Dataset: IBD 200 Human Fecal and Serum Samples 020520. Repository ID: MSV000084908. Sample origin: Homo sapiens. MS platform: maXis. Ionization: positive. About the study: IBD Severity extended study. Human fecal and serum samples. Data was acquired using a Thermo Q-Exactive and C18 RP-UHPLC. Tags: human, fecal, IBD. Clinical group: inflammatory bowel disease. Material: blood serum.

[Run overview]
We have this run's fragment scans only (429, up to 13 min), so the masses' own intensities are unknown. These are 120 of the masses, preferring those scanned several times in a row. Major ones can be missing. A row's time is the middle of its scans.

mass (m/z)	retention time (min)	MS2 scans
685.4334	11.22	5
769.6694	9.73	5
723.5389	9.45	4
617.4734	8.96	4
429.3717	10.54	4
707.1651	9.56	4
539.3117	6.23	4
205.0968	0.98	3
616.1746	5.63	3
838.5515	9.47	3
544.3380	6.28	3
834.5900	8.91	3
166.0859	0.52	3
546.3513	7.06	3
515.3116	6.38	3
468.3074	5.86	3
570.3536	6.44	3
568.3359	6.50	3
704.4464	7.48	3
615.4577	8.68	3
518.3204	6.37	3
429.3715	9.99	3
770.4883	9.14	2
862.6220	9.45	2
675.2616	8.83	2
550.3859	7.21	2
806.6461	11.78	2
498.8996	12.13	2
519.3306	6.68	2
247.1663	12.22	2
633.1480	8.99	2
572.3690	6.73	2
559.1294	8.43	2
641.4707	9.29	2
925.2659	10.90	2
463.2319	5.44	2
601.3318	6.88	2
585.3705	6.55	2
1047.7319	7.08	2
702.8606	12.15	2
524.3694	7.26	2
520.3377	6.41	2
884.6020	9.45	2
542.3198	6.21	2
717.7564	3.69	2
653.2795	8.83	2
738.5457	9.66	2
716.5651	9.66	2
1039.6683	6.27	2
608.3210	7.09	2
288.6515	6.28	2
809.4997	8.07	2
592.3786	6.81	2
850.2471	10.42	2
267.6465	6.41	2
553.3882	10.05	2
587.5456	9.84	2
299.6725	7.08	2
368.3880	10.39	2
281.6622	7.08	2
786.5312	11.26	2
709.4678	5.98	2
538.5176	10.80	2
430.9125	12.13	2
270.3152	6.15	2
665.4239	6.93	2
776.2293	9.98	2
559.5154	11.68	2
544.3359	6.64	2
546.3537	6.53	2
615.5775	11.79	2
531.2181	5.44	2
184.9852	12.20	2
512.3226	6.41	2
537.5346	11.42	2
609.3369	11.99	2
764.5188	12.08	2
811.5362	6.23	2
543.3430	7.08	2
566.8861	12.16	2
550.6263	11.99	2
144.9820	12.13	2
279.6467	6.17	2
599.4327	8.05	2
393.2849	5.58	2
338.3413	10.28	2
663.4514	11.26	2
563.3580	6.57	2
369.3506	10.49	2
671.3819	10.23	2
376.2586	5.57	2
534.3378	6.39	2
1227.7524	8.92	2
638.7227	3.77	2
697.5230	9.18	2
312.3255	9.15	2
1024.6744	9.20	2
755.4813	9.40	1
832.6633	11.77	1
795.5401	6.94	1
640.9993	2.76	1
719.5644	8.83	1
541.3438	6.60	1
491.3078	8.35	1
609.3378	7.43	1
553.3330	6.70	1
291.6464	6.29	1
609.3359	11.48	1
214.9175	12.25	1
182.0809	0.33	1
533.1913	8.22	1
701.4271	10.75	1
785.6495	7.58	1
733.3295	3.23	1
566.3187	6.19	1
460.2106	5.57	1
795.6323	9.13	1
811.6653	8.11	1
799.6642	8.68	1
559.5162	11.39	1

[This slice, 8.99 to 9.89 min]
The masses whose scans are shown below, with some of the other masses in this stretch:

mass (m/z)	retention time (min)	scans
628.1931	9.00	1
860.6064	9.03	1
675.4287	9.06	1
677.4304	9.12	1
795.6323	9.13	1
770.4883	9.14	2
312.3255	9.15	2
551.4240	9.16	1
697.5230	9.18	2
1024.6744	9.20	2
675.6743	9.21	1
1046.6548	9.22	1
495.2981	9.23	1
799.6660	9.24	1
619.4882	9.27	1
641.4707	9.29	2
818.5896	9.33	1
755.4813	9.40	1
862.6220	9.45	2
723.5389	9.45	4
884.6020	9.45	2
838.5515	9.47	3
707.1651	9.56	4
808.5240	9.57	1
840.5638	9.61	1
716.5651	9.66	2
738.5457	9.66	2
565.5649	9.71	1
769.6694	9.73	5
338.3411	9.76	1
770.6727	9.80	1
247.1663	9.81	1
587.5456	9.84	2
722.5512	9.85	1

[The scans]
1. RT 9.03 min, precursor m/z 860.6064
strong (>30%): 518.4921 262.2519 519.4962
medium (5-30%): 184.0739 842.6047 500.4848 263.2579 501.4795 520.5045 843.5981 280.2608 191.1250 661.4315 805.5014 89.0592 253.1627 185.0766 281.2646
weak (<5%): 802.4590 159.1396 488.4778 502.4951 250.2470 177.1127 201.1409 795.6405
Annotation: Composition C46H86NO13+; not identified further. A better scan would help confirm this.

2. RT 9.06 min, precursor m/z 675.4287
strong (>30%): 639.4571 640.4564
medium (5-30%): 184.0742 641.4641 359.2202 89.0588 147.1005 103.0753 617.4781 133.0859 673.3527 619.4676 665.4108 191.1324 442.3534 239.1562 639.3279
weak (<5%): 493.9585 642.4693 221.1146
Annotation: Mass differences fit HCl to 639.4571. Small ions: 103.0753 C5H11O2+.

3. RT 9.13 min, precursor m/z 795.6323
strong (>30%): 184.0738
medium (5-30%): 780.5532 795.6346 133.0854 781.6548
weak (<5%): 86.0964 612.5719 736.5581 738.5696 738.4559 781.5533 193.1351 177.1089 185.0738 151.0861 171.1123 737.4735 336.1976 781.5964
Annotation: Ion formula probably C44H89N2NaO6P+. This ion alone may not settle the call. Confidence 0.89.
Annotated peaks:
m/z 86.0964 C5H12N+
m/z 795.6346 C44H89N2NaO6P+ precursor

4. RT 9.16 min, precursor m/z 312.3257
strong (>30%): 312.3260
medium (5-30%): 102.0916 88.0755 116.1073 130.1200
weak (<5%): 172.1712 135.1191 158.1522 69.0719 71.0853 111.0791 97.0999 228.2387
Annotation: Likely formula C20H41NO ([M+H]+, ion C20H42NO+). Confidence 0.89. Likely class: Fatty Acyls. A better scan would help confirm this.
Structure candidates for C20H41NO [M+H]+, most likely first:
Icosanamide, CCCCCCCCCCCCCCCCCCCC(N)=O 42%
something else 58%
Annotated peaks:
m/z 71.0853 C5H11+
m/z 88.0755 C4H10NO+
m/z 102.0916 C5H12NO+
m/z 116.1073 C6H14NO+
m/z 312.3260 C20H42NO+ precursor

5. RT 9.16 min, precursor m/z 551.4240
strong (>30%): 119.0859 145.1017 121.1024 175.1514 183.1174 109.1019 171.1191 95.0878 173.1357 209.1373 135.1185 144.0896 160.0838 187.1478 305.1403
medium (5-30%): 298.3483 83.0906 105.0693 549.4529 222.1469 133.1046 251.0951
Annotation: Ion formula probably C40H55O+.

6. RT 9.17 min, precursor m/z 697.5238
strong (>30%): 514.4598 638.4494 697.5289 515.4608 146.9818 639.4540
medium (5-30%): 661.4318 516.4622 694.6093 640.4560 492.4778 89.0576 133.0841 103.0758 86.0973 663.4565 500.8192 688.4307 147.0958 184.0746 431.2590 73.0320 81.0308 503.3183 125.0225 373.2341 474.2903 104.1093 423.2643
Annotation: Likely formula C37H75N2O6P ([M+Na]+, ion C37H75N2NaO6P+).

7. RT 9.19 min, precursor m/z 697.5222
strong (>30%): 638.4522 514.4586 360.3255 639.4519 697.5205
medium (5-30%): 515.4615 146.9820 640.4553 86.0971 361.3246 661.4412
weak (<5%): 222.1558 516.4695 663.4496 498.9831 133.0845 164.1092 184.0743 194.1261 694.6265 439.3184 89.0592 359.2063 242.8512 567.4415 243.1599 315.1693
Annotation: Likely formula C37H75N2O6P ([M+Na]+, ion C37H75N2NaO6P+). Confidence 0.90. Likely class: Sphingolipids.
Annotated peaks:
m/z 86.0971 C5H12N+
m/z 146.9820 C2H5NaO4P+
m/z 360.3255 C22H43NNaO+
m/z 638.4522 C34H66NNaO6P+ loss of C3H9N
m/z 697.5205 C37H75N2NaO6P+ precursor

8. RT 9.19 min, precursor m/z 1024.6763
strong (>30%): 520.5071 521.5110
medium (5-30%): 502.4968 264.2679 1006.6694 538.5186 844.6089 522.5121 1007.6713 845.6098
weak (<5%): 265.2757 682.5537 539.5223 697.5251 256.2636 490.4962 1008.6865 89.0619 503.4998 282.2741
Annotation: Composition C52H98NO18+; not identified further. Much of the strong signal is not assigned to this ion.

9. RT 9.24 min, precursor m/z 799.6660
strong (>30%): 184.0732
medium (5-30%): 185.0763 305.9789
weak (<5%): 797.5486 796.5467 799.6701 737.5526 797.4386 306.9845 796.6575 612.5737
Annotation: SM 41:2;O2, C46H91N2O6P, [M+H]+; sphingomyelin by its class-specific fragments.
Annotated peaks:
m/z 184.0732 C5H15NO4P+
m/z 799.6701 C46H92N2O6P+ precursor

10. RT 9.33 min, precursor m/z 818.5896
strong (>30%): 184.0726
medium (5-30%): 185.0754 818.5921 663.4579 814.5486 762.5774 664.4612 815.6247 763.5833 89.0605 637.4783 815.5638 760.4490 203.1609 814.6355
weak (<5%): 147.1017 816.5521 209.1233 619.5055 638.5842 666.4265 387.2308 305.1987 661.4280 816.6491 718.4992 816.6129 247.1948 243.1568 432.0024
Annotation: Ion formula probably C44H85NO10P+. Confidence 0.56.
Annotated peaks:
m/z 147.1017 C7H15O3+
m/z 387.2308 C20H36O5P+
m/z 818.5921 C44H85NO10P+ precursor

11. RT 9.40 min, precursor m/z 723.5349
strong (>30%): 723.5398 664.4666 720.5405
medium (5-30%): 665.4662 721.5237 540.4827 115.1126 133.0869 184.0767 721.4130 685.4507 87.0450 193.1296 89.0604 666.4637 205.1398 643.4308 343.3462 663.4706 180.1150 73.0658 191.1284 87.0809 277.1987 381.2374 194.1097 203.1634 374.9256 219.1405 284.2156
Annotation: Mass differences fit C3H9N to 664.4666. Small ions: 133.0869 C6H13O3+, 115.1126 C7H15O+, 89.0604 C4H9O2+, 87.0809 C5H11O+. Often a marker: 133.0869 (polyethylene glycol unit), 89.0604 (polyethylene glycol unit); isomers are possible.

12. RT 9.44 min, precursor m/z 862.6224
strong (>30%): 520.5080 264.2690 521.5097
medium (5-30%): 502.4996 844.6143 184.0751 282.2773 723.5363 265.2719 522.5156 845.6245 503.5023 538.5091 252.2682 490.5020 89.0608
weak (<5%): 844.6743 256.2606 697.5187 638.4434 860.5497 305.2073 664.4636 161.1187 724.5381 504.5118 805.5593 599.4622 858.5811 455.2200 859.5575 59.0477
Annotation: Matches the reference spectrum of Hex2Cer 18:1;O2/16:0: C46H87NO13, ion [M+H]+. Belongs to dihexosylceramide.
Annotated peaks:
m/z 264.2690 C18H34N+
m/z 502.4996 C34H64NO+
m/z 844.6143 C46H86NO12+ loss of H2O

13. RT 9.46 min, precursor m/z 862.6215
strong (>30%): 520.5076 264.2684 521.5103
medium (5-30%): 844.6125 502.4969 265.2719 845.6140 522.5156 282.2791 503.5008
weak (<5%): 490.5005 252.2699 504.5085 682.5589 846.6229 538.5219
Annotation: Composition C46H88NO13+; not identified further. A better scan would help confirm this.

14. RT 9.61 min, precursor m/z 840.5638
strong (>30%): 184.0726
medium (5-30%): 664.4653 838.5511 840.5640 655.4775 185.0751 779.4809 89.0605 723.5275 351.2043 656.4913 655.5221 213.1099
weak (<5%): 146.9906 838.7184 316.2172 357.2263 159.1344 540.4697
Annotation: Ion formula probably C46H81NO10P+. What was isolated is the M+2 isotope of that ion.

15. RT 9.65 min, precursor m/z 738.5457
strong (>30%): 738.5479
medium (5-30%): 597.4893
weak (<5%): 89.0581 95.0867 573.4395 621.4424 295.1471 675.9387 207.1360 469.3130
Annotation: Likely the lipid HexCer 34:1;O3 (C40H77NO9, [M+Na]+). This ion alone may not settle the call. Confidence 0.87.
Annotated peaks:
m/z 95.0867 C7H11+
m/z 207.1360 C11H20NaO2+
m/z 573.4395 C32H61O8+
m/z 738.5479 C40H77NNaO9+ precursor

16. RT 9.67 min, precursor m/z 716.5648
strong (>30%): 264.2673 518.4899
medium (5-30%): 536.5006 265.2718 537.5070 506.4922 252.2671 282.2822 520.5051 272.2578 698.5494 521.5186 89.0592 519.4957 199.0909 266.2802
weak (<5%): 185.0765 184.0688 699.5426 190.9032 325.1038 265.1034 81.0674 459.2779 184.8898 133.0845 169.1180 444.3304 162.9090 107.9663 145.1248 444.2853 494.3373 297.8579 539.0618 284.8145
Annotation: Appears at about the same time as scan 15, and together they fit one molecule, C40H77NO9, as [M+Na]+ there and [M+H]+ here. The ion is then C40H78NO9+.

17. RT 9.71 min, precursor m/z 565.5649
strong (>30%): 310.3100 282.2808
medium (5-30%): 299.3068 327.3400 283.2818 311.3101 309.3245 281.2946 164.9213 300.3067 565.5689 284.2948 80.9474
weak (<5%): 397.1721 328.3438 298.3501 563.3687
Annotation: Composition C36H73N2O2+; not identified further. A better scan would help confirm this.

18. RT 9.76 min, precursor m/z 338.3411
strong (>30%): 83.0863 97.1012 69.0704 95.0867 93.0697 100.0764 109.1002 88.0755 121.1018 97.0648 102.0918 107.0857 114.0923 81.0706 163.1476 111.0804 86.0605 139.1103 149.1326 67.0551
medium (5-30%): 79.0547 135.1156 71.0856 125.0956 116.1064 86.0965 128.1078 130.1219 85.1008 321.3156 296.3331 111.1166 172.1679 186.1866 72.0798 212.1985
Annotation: Likely formula C22H43NO ([M+H]+, ion C22H44NO+). Confidence 0.90. Likely class: Fatty Acyls.
Annotated peaks:
m/z 67.0551 C5H7+
m/z 69.0704 C5H9+
m/z 71.0856 C5H11+
m/z 79.0547 C6H7+
m/z 81.0706 C6H9+
m/z 83.0863 C6H11+
m/z 85.1008 C6H13+
m/z 86.0605 C4H8NO+
m/z 86.0965 C5H12N+
m/z 88.0755 C4H10NO+
m/z 93.0697 C7H9+
m/z 95.0867 C7H11+
m/z 97.0648 C6H9O+
m/z 97.1012 C7H13+
m/z 100.0764 C5H10NO+
m/z 102.0918 C5H12NO+
m/z 107.0857 C8H11+
m/z 111.0804 C7H11O+
m/z 111.1166 C8H15+
m/z 114.0923 C6H12NO+
m/z 116.1064 C6H14NO+
m/z 121.1018 C9H13+
m/z 125.0956 C8H13O+
m/z 128.1078 C7H14NO+
m/z 149.1326 C11H17+
m/z 186.1866 C11H24NO+
m/z 296.3331 C20H42N+ loss of C2H2O
m/z 321.3156 C22H41O+ loss of NH3

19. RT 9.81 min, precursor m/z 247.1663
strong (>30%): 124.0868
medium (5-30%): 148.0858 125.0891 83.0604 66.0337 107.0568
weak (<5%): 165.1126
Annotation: Ion formula probably C12H19N6+. Confidence 0.74.
Annotated peaks:
m/z 66.0337 C4H4N+
m/z 83.0604 C4H7N2+
m/z 124.0868 C6H10N3+

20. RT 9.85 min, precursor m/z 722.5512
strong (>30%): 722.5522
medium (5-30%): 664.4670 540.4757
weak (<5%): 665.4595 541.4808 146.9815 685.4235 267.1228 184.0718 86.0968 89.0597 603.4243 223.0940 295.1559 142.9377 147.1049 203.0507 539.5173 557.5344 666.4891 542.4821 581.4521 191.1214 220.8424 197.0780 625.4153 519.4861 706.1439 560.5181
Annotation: Composition C40H77NNaO8+; not identified further. This ion alone may not settle the call.

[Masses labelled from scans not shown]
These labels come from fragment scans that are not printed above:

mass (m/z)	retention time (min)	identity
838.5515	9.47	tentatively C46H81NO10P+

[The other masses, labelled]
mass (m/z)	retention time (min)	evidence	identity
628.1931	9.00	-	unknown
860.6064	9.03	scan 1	probably C46H86NO13+
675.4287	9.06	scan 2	unknown
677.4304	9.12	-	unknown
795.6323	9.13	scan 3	tentatively C44H89N2NaO6P+
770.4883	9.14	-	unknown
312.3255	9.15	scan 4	probably C20H41NO [M+H]+
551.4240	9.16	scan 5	tentatively C40H55O+
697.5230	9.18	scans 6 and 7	probably C37H75N2O6P [M+Na]+
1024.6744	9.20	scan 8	probably C52H98NO18+ (the spectrum may be mixed)
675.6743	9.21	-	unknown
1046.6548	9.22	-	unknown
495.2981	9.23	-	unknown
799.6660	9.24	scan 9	SM 41:2;O2, C46H91N2O6P [M+H]+
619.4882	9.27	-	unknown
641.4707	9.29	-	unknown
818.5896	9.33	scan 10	tentatively C44H85NO10P+
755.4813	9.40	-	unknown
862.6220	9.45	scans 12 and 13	putatively Hex2Cer 18:1;O2/16:0, C46H87NO13 [M+H]+
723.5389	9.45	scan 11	unknown
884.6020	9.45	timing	probably [M+Na]+ of the molecule that gives 862.6220 (putatively Hex2Cer 18:1;O2/16:0)
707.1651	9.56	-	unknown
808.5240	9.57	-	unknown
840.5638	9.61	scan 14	perhaps an isotope peak of C46H81NO10P+
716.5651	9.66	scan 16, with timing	probably [M+H]+ of the molecule that gives 738.5457 (likely HexCer 34:1;O3)
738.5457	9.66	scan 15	likely HexCer 34:1;O3, C40H77NO9 [M+Na]+
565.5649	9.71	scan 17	probably C36H73N2O2+
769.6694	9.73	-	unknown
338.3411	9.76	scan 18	probably C22H43NO [M+H]+
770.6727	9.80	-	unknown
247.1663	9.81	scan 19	tentatively C12H19N6+
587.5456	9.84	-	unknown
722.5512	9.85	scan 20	probably C40H77NNaO8+

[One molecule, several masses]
- At 9.45 min, 2 masses probably come from one molecule, putatively Hex2Cer 18:1;O2/16:0 (C46H87NO13): 862.6220 [M+H]+ and 884.6020 [M+Na]+.
- At 9.66 min, 2 masses probably come from one molecule, likely HexCer 34:1;O3 (C40H77NO9): 738.5457 [M+Na]+ and 716.5651 [M+H]+.